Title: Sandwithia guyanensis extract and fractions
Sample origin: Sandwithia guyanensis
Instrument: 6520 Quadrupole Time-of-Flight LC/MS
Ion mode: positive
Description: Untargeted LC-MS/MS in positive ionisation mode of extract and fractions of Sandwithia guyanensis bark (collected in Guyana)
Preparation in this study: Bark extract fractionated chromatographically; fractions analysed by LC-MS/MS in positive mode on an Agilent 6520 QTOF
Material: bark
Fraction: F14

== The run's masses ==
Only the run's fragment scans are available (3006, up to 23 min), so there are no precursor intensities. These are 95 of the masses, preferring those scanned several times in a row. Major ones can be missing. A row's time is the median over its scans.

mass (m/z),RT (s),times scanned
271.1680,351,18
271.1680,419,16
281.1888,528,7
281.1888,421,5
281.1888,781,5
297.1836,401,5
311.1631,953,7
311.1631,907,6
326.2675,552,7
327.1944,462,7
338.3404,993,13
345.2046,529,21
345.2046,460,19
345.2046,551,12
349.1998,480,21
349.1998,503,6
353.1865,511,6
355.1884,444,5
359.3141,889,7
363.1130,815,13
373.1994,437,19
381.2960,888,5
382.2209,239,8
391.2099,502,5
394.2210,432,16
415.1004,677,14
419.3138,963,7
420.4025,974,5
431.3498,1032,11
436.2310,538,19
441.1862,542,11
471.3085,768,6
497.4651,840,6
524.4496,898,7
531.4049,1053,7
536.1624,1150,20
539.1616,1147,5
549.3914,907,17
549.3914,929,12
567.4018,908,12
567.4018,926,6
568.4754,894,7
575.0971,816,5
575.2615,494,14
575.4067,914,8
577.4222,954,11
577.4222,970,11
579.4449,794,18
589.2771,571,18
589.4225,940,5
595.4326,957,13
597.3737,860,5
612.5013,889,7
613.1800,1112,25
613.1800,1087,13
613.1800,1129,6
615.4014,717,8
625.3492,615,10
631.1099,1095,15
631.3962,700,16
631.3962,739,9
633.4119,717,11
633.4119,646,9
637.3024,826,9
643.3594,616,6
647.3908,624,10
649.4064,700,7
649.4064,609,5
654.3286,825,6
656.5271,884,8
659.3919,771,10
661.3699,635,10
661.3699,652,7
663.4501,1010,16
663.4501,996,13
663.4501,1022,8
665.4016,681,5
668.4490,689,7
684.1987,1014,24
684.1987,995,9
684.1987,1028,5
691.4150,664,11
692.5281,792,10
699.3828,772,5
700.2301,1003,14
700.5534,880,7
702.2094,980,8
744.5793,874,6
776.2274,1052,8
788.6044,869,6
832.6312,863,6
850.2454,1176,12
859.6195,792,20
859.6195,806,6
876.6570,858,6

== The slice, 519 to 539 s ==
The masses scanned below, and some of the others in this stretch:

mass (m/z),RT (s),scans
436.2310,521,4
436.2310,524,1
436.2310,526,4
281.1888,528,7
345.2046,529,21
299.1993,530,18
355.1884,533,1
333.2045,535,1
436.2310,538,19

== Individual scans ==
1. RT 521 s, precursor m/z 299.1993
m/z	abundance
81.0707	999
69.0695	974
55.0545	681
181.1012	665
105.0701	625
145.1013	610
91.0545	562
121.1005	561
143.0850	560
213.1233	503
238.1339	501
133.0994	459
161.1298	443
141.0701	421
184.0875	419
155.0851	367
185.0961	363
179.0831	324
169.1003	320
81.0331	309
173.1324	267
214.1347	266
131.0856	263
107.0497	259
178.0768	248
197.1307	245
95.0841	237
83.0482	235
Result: Composition C20H27O2+; not identified further. (p = 0.90).
Peak formulas, by exact mass: 55.0545 = C4H7+ | 69.0695 = C5H9+ | 81.0331 = C5H5O+ | 81.0707 = C6H9+ | 83.0482 = C5H7O+ | 91.0545 = C7H7+ | 105.0701 = C8H9+ | 107.0497 = C7H7O+ | 121.1005 = C9H13+ | 131.0856 = C10H11+ | 141.0701 = C11H9+ | 143.0850 = C11H11+ | 145.1013 = C11H13+ | 155.0851 = C12H11+ | 169.1003 = C13H13+ | 173.1324 = C13H17+ | 181.1012 = C14H13+ | 184.0875 = C13H12O+• | 185.0961 = C13H13O+ | 214.1347 = C15H18O+•

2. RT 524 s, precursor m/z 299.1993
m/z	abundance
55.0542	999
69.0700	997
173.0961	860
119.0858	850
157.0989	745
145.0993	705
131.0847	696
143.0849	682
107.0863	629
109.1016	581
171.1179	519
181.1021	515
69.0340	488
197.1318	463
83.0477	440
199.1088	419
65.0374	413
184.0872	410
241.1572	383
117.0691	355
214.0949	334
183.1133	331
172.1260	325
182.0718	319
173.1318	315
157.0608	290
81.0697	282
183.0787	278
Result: Composition C20H27O2+; not identified further. (p = 0.98).
Peak formulas, by exact mass: 55.0542 = C4H7+ | 69.0340 = C4H5O+ | 69.0700 = C5H9+ | 81.0697 = C6H9+ | 107.0863 = C8H11+ | 109.1016 = C8H13+ | 117.0691 = C9H9+ | 119.0858 = C9H11+ | 131.0847 = C10H11+ | 143.0849 = C11H11+ | 171.1179 = C13H15+ | 173.0961 = C12H13O+ | 173.1318 = C13H17+ | 181.1021 = C14H13+ | 182.0718 = C13H10O+• | 197.1318 = C15H17+

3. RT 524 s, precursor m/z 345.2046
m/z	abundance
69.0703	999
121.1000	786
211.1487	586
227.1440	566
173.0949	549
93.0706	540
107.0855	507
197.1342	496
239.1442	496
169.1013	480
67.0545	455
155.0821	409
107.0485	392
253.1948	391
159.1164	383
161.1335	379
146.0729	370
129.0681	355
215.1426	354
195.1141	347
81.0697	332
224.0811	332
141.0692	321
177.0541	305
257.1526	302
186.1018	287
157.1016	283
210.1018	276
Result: Composition C21H29O4+; not identified further. (p = 0.99).
Peak formulas, by exact mass: 67.0545 = C5H7+ | 69.0703 = C5H9+ | 81.0697 = C6H9+ | 93.0706 = C7H9+ | 107.0485 = C7H7O+ | 107.0855 = C8H11+ | 141.0692 = C11H9+ | 146.0729 = C10H10O+• | 157.1016 = C12H13+ | 159.1164 = C12H15+ | 161.1335 = C12H17+ | 169.1013 = C13H13+ | 177.0541 = C10H9O3+ | 211.1487 = C16H19+ | 215.1426 = C15H19O+ | 227.1440 = C16H19O+ | 239.1442 = C17H19O+ | 253.1948 = C19H25+ | 257.1526 = C17H21O2+

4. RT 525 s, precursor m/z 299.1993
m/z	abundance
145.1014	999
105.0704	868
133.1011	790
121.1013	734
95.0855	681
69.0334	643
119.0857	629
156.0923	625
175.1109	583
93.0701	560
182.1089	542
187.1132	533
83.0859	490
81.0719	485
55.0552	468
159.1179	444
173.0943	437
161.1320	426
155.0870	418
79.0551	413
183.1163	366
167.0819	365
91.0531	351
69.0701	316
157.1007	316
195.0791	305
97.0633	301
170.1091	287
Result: Composition C20H27O2+; not identified further. (p = 1.00).
Peak formulas, by exact mass: 55.0552 = C4H7+ | 69.0334 = C4H5O+ | 69.0701 = C5H9+ | 79.0551 = C6H7+ | 83.0859 = C6H11+ | 93.0701 = C7H9+ | 95.0855 = C7H11+ | 105.0704 = C8H9+ | 119.0857 = C9H11+ | 121.1013 = C9H13+ | 133.1011 = C10H13+ | 145.1014 = C11H13+ | 157.1007 = C12H13+ | 159.1179 = C12H15+ | 161.1320 = C12H17+ | 170.1091 = C13H14+• | 175.1109 = C12H15O+ | 182.1089 = C14H14+• | 183.1163 = C14H15+
Possible structures (probability): 5,6-epoxyretinoate, CC(C=CC12OC1(C)CCCC2(C)C)=CC=CC(C)=CC(=O)O as [M+H-H2O]+ 9% | hydroxyretinoate, CC(C=CC1=C(C)C(O)CCC1(C)C)=CC=CC(C)=CC(=O)O as [M+H-H2O]+ 6% | Norethindrone, C#CC1(O)CCC2C3CCC4=CC(=O)CCC4C3CCC21C as [M+H]+ 5% | not listed 80%

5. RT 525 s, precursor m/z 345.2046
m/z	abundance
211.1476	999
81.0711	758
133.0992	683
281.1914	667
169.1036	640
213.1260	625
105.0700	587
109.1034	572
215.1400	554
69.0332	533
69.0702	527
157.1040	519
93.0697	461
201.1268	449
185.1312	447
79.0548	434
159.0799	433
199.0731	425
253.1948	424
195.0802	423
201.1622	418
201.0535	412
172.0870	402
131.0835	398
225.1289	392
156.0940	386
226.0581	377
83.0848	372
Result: Composition C21H29O4+; not identified further.

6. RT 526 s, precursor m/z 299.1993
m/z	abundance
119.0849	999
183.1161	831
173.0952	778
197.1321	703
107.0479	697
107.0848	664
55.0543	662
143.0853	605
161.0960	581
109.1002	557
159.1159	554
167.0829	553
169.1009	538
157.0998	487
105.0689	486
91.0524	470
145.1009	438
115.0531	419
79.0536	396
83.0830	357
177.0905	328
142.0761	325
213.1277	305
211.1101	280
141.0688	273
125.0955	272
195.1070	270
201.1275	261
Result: Composition C20H27O2+; not identified further. (p = 0.99).
Peak formulas, by exact mass: 55.0543 = C4H7+ | 79.0536 = C6H7+ | 107.0848 = C8H11+ | 119.0849 = C9H11+ | 125.0955 = C8H13O+ | 143.0853 = C11H11+ | 145.1009 = C11H13+ | 161.0960 = C11H13O+ | 169.1009 = C13H13+ | 173.0952 = C12H13O+ | 177.0905 = C11H13O2+ | 183.1161 = C14H15+ | 197.1321 = C15H17+ | 201.1275 = C14H17O+ | 213.1277 = C15H17O+

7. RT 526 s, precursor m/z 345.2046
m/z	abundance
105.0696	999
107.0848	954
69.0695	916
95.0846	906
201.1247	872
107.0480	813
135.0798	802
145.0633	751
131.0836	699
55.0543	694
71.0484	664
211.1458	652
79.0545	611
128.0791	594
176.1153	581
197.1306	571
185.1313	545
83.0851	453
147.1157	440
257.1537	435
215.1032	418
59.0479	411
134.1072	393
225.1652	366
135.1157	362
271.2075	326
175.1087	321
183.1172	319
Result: Ion C21H29O4+, likely [M+H]+ of C21H28O4; structure open.

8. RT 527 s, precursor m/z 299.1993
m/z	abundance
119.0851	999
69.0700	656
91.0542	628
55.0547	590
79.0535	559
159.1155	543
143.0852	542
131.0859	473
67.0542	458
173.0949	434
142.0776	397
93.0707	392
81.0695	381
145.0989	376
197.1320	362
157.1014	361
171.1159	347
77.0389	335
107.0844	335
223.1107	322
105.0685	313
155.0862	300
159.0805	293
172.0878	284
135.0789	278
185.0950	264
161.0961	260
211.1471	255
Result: Composition C20H27O2+; not identified further. (p = 1.00).
Peak formulas, by exact mass: 55.0547 = C4H7+ | 67.0542 = C5H7+ | 69.0700 = C5H9+ | 77.0389 = C6H5+ | 79.0535 = C6H7+ | 81.0695 = C6H9+ | 91.0542 = C7H7+ | 93.0707 = C7H9+ | 119.0851 = C9H11+ | 131.0859 = C10H11+ | 142.0776 = C11H10+• | 143.0852 = C11H11+ | 155.0862 = C12H11+ | 157.1014 = C12H13+ | 159.0805 = C11H11O+ | 161.0961 = C11H13O+ | 171.1159 = C13H15+ | 172.0878 = C12H12O+• | 197.1320 = C15H17+
Possible structures for C20H26O2 [M+H]+ (probability): Norethindrone, C#CC1(O)CCC2C3CCC4=CC(=O)CCC4C3CCC21C 12% | not listed 88%

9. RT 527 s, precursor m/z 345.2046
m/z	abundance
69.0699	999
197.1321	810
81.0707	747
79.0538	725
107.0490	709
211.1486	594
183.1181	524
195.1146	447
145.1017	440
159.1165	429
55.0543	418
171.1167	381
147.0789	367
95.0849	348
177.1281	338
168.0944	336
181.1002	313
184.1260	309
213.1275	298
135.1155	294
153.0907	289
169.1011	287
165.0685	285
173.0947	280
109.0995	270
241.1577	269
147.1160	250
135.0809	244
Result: Composition C21H29O4+; not identified further. (p = 0.99).
Peak formulas, by exact mass: 55.0543 = C4H7+ | 69.0699 = C5H9+ | 79.0538 = C6H7+ | 81.0707 = C6H9+ | 95.0849 = C7H11+ | 107.0490 = C7H7O+ | 135.0809 = C9H11O+ | 145.1017 = C11H13+ | 147.1160 = C11H15+ | 153.0907 = C9H13O2+ | 159.1165 = C12H15+ | 168.0944 = C13H12+• | 169.1011 = C13H13+ | 171.1167 = C13H15+ | 177.1281 = C12H17O+ | 197.1321 = C15H17+ | 211.1486 = C16H19+ | 213.1275 = C15H17O+ | 241.1577 = C17H21O+

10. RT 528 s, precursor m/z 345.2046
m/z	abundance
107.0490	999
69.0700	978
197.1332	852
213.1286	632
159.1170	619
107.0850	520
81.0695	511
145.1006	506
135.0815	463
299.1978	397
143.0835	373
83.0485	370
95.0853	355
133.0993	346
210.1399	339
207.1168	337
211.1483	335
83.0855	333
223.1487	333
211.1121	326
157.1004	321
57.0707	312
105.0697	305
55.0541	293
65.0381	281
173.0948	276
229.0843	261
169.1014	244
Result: Ion C21H29O4+, likely [M+H]+ of C21H28O4; structure open. (p = 0.71).
Peak formulas, by exact mass: 55.0541 = C4H7+ | 57.0707 = C4H9+ | 65.0381 = C5H5+ | 69.0700 = C5H9+ | 81.0695 = C6H9+ | 83.0485 = C5H7O+ | 83.0855 = C6H11+ | 95.0853 = C7H11+ | 105.0697 = C8H9+ | 107.0490 = C7H7O+ | 107.0850 = C8H11+ | 135.0815 = C9H11O+ | 145.1006 = C11H13+ | 157.1004 = C12H13+ | 159.1170 = C12H15+ | 169.1014 = C13H13+ | 197.1332 = C15H17+ | 210.1399 = C16H18+• | 211.1121 = C15H15O+ | 211.1483 = C16H19+ | 223.1487 = C17H19+

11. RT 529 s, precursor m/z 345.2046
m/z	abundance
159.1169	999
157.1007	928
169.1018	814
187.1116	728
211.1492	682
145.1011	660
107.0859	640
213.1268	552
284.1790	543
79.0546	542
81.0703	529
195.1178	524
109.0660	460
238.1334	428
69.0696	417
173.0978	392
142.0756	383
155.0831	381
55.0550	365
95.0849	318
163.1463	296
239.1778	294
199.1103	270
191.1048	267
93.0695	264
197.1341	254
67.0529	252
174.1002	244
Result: Ion C21H29O4+, likely [M+H]+ of C21H28O4; structure open. (p = 0.83).
Peak formulas, by exact mass: 55.0550 = C4H7+ | 69.0696 = C5H9+ | 79.0546 = C6H7+ | 81.0703 = C6H9+ | 93.0695 = C7H9+ | 95.0849 = C7H11+ | 107.0859 = C8H11+ | 145.1011 = C11H13+ | 157.1007 = C12H13+ | 159.1169 = C12H15+ | 169.1018 = C13H13+ | 187.1116 = C13H15O+ | 195.1178 = C15H15+ | 211.1492 = C16H19+ | 213.1268 = C15H17O+

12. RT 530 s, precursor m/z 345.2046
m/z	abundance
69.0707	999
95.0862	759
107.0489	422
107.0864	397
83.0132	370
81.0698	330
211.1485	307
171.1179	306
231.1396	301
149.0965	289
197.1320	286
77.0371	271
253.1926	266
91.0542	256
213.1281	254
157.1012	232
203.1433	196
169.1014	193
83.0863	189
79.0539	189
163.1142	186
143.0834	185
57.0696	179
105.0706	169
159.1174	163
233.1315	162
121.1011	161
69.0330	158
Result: Ion C21H29O4+, likely [M+H]+ of C21H28O4; structure open. (p = 0.83).
Peak formulas, by exact mass: 57.0696 = C4H9+ | 69.0330 = C4H5O+ | 69.0707 = C5H9+ | 79.0539 = C6H7+ | 81.0698 = C6H9+ | 83.0132 = C4H3O2+ | 83.0863 = C6H11+ | 91.0542 = C7H7+ | 95.0862 = C7H11+ | 105.0706 = C8H9+ | 107.0489 = C7H7O+ | 107.0864 = C8H11+ | 121.1011 = C9H13+ | 149.0965 = C10H13O+ | 157.1012 = C12H13+ | 159.1174 = C12H15+ | 169.1014 = C13H13+ | 171.1179 = C13H15+ | 197.1320 = C15H17+ | 203.1433 = C14H19O+ | 211.1485 = C16H19+ | 213.1281 = C15H17O+ | 233.1315 = C18H17+

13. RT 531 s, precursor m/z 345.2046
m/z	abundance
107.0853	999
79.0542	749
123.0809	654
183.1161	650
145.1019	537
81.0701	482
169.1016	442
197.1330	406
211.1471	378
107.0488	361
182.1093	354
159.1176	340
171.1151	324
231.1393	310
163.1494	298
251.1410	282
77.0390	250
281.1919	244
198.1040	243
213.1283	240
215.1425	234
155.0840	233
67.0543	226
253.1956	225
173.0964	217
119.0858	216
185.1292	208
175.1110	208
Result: Ion C21H29O4+, likely [M+H]+ of C21H28O4; structure open. (p = 0.83).
Peak formulas, by exact mass: 67.0543 = C5H7+ | 77.0390 = C6H5+ | 79.0542 = C6H7+ | 81.0701 = C6H9+ | 107.0488 = C7H7O+ | 107.0853 = C8H11+ | 119.0858 = C9H11+ | 123.0809 = C8H11O+ | 145.1019 = C11H13+ | 159.1176 = C12H15+ | 169.1016 = C13H13+ | 173.0964 = C12H13O+ | 175.1110 = C12H15O+ | 182.1093 = C14H14+• | 183.1161 = C14H15+ | 197.1330 = C15H17+ | 198.1040 = C14H14O+• | 213.1283 = C15H17O+ | 215.1425 = C15H19O+ | 253.1956 = C19H25+

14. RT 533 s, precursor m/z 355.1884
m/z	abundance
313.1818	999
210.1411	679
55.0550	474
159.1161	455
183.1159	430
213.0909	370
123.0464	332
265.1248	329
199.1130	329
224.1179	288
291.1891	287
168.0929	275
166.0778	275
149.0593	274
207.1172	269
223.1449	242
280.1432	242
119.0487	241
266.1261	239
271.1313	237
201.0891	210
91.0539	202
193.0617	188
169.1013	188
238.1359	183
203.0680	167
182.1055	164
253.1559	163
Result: Best ion formula, uncertain: C22H27O4+.

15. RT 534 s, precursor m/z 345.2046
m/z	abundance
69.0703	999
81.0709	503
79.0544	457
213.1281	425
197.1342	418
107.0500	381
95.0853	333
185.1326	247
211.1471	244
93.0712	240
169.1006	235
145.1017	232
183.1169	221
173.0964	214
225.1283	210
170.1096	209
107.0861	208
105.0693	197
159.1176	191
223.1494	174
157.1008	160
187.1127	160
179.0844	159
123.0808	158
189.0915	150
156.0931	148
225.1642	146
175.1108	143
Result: Ion C21H29O4+, likely [M+H]+ of C21H28O4; structure open. (p = 0.78).
Peak formulas, by exact mass: 69.0703 = C5H9+ | 79.0544 = C6H7+ | 81.0709 = C6H9+ | 95.0853 = C7H11+ | 105.0693 = C8H9+ | 107.0500 = C7H7O+ | 107.0861 = C8H11+ | 123.0808 = C8H11O+ | 145.1017 = C11H13+ | 156.0931 = C12H12+• | 157.1008 = C12H13+ | 159.1176 = C12H15+ | 169.1006 = C13H13+ | 170.1096 = C13H14+• | 173.0964 = C12H13O+ | 183.1169 = C14H15+ | 185.1326 = C14H17+ | 187.1127 = C13H15O+ | 189.0915 = C12H13O2+ | 213.1281 = C15H17O+ | 225.1283 = C16H17O+ | 225.1642 = C17H21+

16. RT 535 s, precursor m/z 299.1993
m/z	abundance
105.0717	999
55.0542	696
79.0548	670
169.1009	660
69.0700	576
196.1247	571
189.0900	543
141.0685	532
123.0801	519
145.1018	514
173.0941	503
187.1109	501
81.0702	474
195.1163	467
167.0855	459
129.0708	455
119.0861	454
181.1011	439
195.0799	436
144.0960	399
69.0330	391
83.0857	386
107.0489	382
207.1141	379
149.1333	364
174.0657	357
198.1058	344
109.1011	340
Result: Best ion formula, uncertain: C20H27O2+. (p = 0.81).
Peak formulas, by exact mass: 55.0542 = C4H7+ | 69.0330 = C4H5O+ | 69.0700 = C5H9+ | 79.0548 = C6H7+ | 81.0702 = C6H9+ | 83.0857 = C6H11+ | 107.0489 = C7H7O+ | 109.1011 = C8H13+ | 119.0861 = C9H11+ | 123.0801 = C8H11O+ | 129.0708 = C10H9+ | 145.1018 = C11H13+ | 149.1333 = C11H17+ | 167.0855 = C13H11+ | 169.1009 = C13H13+ | 181.1011 = C14H13+ | 187.1109 = C13H15O+ | 195.1163 = C15H15+ | 196.1247 = C15H16+•

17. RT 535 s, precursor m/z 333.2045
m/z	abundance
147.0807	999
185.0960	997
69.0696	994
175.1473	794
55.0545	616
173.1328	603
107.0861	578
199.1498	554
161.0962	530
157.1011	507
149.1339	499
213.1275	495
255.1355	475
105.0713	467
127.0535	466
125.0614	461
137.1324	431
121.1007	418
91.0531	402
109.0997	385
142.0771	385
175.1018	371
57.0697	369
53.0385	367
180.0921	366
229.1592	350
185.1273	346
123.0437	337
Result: Ion C20H29O4+, likely [M+H]+ of C20H28O4; structure open. (p = 0.72).
Peak formulas, by exact mass: 53.0385 = C4H5+ | 55.0545 = C4H7+ | 57.0697 = C4H9+ | 69.0696 = C5H9+ | 107.0861 = C8H11+ | 121.1007 = C9H13+ | 123.0437 = C7H7O2+ | 127.0535 = C10H7+ | 137.1324 = C10H17+ | 142.0771 = C11H10+• | 147.0807 = C10H11O+ | 157.1011 = C12H13+ | 161.0962 = C11H13O+ | 173.1328 = C13H17+ | 175.1473 = C13H19+ | 185.0960 = C13H13O+ | 213.1275 = C15H17O+ | 229.1592 = C16H21O+

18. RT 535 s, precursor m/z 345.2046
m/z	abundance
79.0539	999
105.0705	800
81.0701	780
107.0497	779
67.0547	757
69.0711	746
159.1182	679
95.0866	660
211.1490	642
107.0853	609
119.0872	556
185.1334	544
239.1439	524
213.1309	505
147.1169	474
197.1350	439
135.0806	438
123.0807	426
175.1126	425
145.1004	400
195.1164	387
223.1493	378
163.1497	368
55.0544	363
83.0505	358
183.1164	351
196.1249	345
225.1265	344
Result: Ion C21H29O4+, likely [M+H]+ of C21H28O4; structure open. (p = 0.79).
Peak formulas, by exact mass: 55.0544 = C4H7+ | 67.0547 = C5H7+ | 79.0539 = C6H7+ | 81.0701 = C6H9+ | 95.0866 = C7H11+ | 105.0705 = C8H9+ | 107.0497 = C7H7O+ | 107.0853 = C8H11+ | 123.0807 = C8H11O+ | 135.0806 = C9H11O+ | 145.1004 = C11H13+ | 147.1169 = C11H15+ | 175.1126 = C12H15O+ | 183.1164 = C14H15+ | 185.1334 = C14H17+ | 195.1164 = C15H15+ | 196.1249 = C15H16+• | 211.1490 = C16H19+ | 225.1265 = C16H17O+ | 239.1439 = C17H19O+

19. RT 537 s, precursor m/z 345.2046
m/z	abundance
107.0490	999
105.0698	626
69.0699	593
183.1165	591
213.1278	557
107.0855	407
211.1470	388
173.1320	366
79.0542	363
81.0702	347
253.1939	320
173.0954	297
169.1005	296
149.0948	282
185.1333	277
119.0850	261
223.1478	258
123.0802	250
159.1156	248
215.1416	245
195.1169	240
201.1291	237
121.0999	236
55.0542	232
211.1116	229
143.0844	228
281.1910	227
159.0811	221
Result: Ion C21H29O4+, likely [M+H]+ of C21H28O4; structure open. (p = 0.80).
Peak formulas, by exact mass: 55.0542 = C4H7+ | 69.0699 = C5H9+ | 79.0542 = C6H7+ | 81.0702 = C6H9+ | 105.0698 = C8H9+ | 107.0490 = C7H7O+ | 107.0855 = C8H11+ | 119.0850 = C9H11+ | 123.0802 = C8H11O+ | 159.0811 = C11H11O+ | 169.1005 = C13H13+ | 173.0954 = C12H13O+ | 173.1320 = C13H17+ | 183.1165 = C14H15+ | 185.1333 = C14H17+ | 195.1169 = C15H15+ | 211.1116 = C15H15O+ | 213.1278 = C15H17O+ | 223.1478 = C17H19+ | 281.1910 = C20H25O+

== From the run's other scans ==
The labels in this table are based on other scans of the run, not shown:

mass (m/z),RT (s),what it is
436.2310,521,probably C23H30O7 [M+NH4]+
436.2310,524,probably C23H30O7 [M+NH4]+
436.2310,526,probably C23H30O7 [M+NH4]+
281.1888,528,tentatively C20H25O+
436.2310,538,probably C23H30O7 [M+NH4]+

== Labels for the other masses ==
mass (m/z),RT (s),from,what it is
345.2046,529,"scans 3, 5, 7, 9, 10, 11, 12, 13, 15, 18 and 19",probably C21H28O4 [M+H]+
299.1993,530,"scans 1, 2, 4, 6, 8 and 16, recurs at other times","C20H27O2+ (perhaps background, or a peak's tail)"
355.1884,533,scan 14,tentatively C22H27O4+
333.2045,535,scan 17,probably C20H28O4 [M+H]+